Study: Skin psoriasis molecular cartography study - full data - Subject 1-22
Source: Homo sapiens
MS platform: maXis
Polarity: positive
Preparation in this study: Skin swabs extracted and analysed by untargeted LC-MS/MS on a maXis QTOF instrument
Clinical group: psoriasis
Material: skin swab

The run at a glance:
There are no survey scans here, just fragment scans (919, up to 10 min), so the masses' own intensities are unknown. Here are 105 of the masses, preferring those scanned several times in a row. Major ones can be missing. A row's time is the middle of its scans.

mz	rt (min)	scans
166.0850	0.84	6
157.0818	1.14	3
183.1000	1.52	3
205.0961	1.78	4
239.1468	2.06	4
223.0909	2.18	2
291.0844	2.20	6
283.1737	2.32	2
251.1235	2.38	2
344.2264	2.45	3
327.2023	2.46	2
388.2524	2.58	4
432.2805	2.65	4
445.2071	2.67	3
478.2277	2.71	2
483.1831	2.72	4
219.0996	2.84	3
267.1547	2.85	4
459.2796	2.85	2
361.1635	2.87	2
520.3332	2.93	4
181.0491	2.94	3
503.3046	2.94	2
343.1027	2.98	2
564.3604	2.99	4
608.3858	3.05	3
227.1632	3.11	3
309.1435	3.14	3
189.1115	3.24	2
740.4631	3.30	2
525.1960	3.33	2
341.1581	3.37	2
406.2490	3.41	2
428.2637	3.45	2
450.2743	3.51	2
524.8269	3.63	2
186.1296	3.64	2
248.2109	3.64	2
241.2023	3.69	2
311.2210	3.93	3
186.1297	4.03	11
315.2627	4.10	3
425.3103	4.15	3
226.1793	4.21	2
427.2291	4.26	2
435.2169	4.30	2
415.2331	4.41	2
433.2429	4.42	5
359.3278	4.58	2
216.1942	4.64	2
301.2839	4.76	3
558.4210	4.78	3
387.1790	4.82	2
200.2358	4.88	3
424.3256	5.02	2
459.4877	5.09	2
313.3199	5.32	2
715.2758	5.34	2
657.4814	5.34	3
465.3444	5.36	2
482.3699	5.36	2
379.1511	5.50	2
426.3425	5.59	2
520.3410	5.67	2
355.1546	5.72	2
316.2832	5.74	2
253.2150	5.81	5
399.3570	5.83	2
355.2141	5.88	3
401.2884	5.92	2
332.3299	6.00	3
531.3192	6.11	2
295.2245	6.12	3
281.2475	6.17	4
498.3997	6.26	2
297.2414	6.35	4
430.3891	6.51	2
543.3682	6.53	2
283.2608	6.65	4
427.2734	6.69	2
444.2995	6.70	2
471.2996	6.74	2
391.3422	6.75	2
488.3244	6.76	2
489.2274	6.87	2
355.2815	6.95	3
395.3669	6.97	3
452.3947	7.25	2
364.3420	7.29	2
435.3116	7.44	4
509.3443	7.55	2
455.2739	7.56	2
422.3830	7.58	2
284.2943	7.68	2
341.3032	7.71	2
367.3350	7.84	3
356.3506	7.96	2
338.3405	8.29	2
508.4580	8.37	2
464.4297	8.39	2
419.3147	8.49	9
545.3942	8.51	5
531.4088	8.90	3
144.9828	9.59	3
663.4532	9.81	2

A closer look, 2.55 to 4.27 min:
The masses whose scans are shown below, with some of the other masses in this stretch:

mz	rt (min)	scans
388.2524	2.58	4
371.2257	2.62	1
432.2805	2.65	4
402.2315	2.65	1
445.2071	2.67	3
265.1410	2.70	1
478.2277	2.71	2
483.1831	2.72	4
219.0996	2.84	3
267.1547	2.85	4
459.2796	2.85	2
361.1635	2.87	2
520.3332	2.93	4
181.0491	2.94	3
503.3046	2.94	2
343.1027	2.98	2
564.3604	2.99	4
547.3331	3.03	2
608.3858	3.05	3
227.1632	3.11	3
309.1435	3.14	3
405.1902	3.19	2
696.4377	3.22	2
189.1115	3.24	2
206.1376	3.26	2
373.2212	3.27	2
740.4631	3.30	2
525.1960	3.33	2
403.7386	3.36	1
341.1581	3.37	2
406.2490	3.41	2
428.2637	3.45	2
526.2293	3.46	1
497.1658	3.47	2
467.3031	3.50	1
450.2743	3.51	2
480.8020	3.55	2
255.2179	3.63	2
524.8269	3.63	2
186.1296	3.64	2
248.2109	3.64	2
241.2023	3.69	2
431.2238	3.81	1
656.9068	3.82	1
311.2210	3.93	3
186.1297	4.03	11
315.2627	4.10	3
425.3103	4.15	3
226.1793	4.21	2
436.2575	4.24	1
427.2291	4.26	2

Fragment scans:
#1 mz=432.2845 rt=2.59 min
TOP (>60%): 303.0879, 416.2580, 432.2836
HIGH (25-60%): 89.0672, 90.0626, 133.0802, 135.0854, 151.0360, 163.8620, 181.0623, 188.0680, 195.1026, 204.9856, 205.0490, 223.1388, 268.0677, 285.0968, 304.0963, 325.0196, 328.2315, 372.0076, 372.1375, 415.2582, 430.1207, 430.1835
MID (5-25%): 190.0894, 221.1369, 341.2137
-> Ion formula probably C24H38N3O4+. This scan alone may not settle the call. Much of the strong signal is not assigned to this ion.

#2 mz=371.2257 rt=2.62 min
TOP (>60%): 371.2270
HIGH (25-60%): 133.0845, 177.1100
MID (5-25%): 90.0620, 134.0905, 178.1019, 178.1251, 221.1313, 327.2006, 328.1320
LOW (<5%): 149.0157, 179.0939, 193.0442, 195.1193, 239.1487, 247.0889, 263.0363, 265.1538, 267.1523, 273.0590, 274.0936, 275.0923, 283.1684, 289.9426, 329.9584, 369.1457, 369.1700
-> Composition C16H35O9+; not identified further. This scan alone may not settle the call.

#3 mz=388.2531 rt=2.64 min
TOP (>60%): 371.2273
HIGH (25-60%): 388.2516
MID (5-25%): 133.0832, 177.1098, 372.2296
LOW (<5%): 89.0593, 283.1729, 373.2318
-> Likely Octaethylene glycol, OCCOCCOCCOCCOCCOCCOCCOCCO (C16H34O9, [M+NH4]+). Confidence 0.85. Likely class: Organooxygen compounds. This scan alone may not settle the call.
Candidates for C16H34O9 [M+NH4]+, with the chance of each:
  Octaethylene glycol, OCCOCCOCCOCCOCCOCCOCCOCCO, p=85%
  something else, p=15%
Peaks:
  89.0593 C4H9O2+ from *CCOCCO
  283.1729 C12H27O7+ from *OCCOCCOCCOCCOCCOCCO
  371.2273 C16H35O9+ (loss of NH3)
  388.2516 C16H38NO9+ (precursor)

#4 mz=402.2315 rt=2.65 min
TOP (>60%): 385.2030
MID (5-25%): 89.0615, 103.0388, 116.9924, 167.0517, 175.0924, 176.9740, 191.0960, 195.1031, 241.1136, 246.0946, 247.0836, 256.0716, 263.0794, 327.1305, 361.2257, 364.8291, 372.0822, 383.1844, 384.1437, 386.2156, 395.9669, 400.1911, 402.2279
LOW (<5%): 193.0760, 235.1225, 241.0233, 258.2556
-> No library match. No formula scored well. Mass differences fit NH3 to 385.2030. Small ions: 103.0388 C4H7O3+.

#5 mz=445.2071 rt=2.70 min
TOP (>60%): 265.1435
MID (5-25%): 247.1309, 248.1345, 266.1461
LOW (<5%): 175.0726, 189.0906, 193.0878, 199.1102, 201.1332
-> Ion C21H33O10+, likely [M+H]+ of C21H32O10; structure open. This scan alone may not settle the call. Confidence 0.77.
Candidates for C21H32O10 [M+H]+, with the chance of each:
  dihydrophaseic acid 4-O-glucoside, CC(C=CC1(O)C2(C)COC1(C)CC(OC1OC(CO)C(O)C(O)C1O)C2)=CC(=O)O, p=35%
  something else, p=65%
Peaks:
  189.0906 C12H13O2+
  247.1309 C15H19O3+
  265.1435 C15H21O4+

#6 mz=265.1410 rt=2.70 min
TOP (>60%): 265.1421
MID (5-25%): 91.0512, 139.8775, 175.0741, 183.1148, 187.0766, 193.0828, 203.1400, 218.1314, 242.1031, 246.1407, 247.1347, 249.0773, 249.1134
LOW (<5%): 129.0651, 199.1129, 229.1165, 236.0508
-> Composition C15H21O4+; not identified further. This scan alone may not settle the call.

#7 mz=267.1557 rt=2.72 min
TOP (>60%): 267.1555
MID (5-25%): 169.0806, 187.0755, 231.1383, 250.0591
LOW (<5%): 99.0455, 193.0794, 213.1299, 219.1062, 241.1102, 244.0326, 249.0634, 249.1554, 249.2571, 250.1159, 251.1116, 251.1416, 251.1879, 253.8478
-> Ion formula probably C13H24NaO4+. This scan alone may not settle the call.

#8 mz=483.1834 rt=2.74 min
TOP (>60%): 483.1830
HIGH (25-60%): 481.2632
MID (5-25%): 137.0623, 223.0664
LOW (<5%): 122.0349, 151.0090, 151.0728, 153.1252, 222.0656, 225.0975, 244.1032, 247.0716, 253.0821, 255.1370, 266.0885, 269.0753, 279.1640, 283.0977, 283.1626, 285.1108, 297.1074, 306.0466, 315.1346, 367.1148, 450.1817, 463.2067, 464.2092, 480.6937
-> Composition C21H32NaO11+; not identified further. This ion alone may not settle the call.

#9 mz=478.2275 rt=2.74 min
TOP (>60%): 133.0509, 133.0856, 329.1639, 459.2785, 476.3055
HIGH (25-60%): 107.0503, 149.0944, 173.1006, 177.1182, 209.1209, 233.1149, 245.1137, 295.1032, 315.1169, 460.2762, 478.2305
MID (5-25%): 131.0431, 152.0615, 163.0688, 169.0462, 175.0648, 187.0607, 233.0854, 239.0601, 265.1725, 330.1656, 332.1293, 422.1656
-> Ion formula probably C21H36NO11+.

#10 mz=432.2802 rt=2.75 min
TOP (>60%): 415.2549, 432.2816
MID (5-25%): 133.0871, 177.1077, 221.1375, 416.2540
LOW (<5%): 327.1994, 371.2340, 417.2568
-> Ion formula probably C18H42NO10+. This ion alone may not settle the call. Confidence 0.82.
Peaks:
  221.1375 C10H21O5+
  415.2549 C18H39O10+ (loss of NH3)
  432.2816 C18H42NO10+ (precursor)

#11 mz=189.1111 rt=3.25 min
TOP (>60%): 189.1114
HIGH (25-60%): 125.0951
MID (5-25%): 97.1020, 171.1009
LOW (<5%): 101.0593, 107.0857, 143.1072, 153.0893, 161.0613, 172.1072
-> Composition C9H17O4+; not identified further. Confidence 0.92.
Peaks:
  97.1020 C7H13+ (loss of C2H4O4)
  101.0593 C5H9O2+ (loss of C4H8O2)
  107.0857 C8H11+
  125.0951 C8H13O+ (loss of CH2O2 + H2O)
  143.1072 C8H15O2+ (loss of CH2O2)
  153.0893 C9H13O2+ (loss of 2 H2O)
  171.1009 C9H15O3+ (loss of H2O)
  189.1114 C9H17O4+ (precursor)

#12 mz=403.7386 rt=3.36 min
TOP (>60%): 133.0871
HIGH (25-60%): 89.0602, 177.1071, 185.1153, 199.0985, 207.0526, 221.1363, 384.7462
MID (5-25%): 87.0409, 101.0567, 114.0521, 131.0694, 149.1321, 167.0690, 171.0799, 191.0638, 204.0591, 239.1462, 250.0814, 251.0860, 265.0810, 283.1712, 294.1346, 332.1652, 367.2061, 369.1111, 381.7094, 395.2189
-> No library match. No formula scored well. Small ions: 149.1321 C11H17+, 89.0602 C4H9O2+. Often a marker: 89.0602 (polyethylene glycol unit); isomers are possible.

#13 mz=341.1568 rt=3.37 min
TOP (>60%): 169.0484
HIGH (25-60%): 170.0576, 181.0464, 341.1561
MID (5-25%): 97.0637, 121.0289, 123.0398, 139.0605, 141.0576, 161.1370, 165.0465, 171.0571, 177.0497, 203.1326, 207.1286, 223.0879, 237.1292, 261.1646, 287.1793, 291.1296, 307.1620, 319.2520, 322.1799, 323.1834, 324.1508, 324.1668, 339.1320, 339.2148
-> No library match. No formula scored well.

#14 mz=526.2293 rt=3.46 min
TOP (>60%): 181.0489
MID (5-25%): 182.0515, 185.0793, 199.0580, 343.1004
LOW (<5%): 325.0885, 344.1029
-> Ion C25H36NO11+, likely [M+NH4]+ of C25H32O11; structure open. Confidence 0.98.
Candidates for C25H32O11 [M+NH4]+, with the chance of each:
  COc1cc(C(=O)OCC2OC(Oc3cc(C)c(O)cc3C(C)C)C(O)C(O)C2O)cc(OC)c1O (in silico), p=11%
  COc1cc(C(=O)OCC2OC(OC(C)CCc3ccc(O)cc3)C(O)C(O)C2O)cc(OC)c1O (in silico), p=3%
  something else, p=86%
Peaks:
  181.0489 C9H9O4+
  185.0793 C9H13O4+
  199.0580 C9H11O5+
  343.1004 C15H19O9+

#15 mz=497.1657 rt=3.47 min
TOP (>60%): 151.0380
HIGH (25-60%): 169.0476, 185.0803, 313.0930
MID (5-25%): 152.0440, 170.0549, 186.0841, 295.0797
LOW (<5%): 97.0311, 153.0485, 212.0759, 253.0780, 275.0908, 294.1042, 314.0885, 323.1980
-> Ion C23H29O12+, likely [M+H]+ of C23H28O12; structure open. Confidence 0.98.
Candidates for C23H28O12 [M+H]+, with the chance of each:
  COc1cc(C(=O)OCC2OC(Oc3cc(OC)c(OC)c(OC)c3)C(O)C(O)C2O)ccc1O, p=44%
  something else, p=56%
Peaks:
  151.0380 C8H7O3+
  169.0476 C8H9O4+
  185.0803 C9H13O4+
  295.0797 C14H15O7+

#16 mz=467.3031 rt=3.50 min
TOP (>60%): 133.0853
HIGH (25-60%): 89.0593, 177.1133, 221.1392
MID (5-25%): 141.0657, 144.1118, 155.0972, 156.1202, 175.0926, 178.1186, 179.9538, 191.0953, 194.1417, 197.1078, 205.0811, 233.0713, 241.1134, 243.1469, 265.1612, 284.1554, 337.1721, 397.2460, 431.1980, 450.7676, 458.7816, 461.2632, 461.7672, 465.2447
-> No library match. No formula scored well. Small ions: 144.1118 C6H14N3O+, 89.0593 C4H9O2+. Often a marker: 89.0593 (polyethylene glycol unit); isomers are possible.

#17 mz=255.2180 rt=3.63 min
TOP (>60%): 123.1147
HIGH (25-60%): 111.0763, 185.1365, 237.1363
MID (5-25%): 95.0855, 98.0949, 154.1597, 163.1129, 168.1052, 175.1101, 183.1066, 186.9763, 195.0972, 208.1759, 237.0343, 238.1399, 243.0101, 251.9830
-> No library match. No formula scored well. Small ions: 98.0949 C6H12N+.

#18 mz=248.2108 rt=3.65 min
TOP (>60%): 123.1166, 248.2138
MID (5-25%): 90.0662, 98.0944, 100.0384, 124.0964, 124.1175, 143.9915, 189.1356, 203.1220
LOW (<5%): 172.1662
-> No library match. No formula scored well. Mass differences fit C3H9N to 189.1356. Small ions: 123.1166 C9H15+.

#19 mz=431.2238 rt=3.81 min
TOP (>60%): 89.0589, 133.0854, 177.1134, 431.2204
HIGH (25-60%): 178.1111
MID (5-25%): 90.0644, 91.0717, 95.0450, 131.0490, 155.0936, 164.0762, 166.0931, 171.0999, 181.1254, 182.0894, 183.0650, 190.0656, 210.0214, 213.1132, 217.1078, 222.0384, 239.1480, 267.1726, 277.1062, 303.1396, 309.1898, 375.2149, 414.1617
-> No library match. No formula scored well. Small ions: 89.0589 C4H9O2+. Often a marker: 89.0589 (polyethylene glycol unit); isomers are possible.

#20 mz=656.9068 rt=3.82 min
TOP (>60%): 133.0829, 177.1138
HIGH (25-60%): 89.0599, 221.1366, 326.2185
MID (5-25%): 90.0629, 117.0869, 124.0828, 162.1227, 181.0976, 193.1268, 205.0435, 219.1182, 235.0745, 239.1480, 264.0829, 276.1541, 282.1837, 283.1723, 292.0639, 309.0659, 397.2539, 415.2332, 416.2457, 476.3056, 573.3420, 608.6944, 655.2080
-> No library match. No formula scored well. Small ions: 162.1227 C6H16N3O2+, 89.0599 C4H9O2+. Often a marker: 89.0599 (polyethylene glycol unit); isomers are possible.

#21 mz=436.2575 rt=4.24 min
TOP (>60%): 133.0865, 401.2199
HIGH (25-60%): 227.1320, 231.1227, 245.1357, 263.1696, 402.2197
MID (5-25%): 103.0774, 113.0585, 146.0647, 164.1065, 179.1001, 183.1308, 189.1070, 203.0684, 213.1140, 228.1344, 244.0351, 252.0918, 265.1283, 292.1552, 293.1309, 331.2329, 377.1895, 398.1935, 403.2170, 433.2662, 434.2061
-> Ion formula probably C20H38NO9+. This scan alone may not settle the call.

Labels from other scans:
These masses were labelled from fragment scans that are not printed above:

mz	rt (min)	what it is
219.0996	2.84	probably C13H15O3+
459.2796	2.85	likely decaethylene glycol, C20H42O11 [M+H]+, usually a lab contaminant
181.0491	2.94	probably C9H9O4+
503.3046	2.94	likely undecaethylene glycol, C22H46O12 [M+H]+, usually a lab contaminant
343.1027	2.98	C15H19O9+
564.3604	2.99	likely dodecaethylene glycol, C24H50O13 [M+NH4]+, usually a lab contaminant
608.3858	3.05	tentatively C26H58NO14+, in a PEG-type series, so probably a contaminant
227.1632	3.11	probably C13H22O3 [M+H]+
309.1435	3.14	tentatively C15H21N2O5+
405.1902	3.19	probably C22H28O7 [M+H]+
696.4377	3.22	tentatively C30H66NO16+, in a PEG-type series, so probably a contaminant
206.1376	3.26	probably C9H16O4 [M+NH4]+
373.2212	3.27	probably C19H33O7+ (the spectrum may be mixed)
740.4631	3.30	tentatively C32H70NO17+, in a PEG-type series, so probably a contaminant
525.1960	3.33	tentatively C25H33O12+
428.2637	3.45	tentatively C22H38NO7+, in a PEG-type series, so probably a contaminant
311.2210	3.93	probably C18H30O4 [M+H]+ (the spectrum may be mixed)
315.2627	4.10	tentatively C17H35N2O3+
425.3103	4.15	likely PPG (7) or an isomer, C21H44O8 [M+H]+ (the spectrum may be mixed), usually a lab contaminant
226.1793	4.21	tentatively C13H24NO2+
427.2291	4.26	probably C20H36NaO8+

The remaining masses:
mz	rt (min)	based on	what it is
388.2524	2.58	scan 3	likely Octaethylene glycol, C16H34O9 [M+NH4]+, usually a lab contaminant
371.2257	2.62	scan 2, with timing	probably [M+H]+ of the molecule that gives 388.2524 (likely Octaethylene glycol), usually a lab contaminant
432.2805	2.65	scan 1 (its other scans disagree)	tentatively C24H38N3O4+ (the spectrum may be mixed)
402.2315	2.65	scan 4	unassigned
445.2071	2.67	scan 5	probably C21H32O10 [M+H]+
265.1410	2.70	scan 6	probably C15H21O4+
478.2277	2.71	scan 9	tentatively C21H36NO11+
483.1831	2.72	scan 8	probably C21H32NaO11+
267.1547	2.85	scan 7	tentatively C13H24NaO4+
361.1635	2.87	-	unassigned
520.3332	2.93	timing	probably [M+NH4]+ of the molecule that gives 503.3046 (likely undecaethylene glycol), usually a lab contaminant
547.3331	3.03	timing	probably [M+H]+ of the molecule that gives 564.3604 (likely dodecaethylene glycol), usually a lab contaminant
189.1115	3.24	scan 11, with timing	probably [M+H]+ of the molecule that gives 206.1376 (C9H16O4)
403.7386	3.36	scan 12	unassigned
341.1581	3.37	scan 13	unassigned
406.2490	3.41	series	probably an ethoxylated polymer, one of a series with steps of C2H4O
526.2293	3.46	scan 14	probably C25H32O11 [M+NH4]+
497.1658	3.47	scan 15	probably C23H28O12 [M+H]+
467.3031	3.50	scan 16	unassigned
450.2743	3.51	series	probably an ethoxylated polymer, one of a series with steps of C2H4O
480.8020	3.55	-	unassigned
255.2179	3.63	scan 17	unassigned
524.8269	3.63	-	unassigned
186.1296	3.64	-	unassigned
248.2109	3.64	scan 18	unassigned
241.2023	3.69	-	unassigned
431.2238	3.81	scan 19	unassigned
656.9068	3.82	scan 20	unassigned
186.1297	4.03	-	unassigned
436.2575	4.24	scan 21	tentatively C20H38NO9+

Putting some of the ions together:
- At 2.58 min, 2 masses probably come from one molecule, likely Octaethylene glycol (C16H34O9), usually a lab contaminant: 388.2524 [M+NH4]+ and 371.2257 [M+H]+.
- At 2.94 min, 2 masses probably come from one molecule, likely undecaethylene glycol (C22H46O12), usually a lab contaminant: 503.3046 [M+H]+ and 520.3332 [M+NH4]+.
- At 2.99 min, 2 masses probably come from one molecule, likely dodecaethylene glycol (C24H50O13), usually a lab contaminant: 564.3604 [M+NH4]+ and 547.3331 [M+H]+.
- At 3.26 min, 2 masses probably come from one molecule, C9H16O4: 206.1376 [M+NH4]+ and 189.1115 [M+H]+.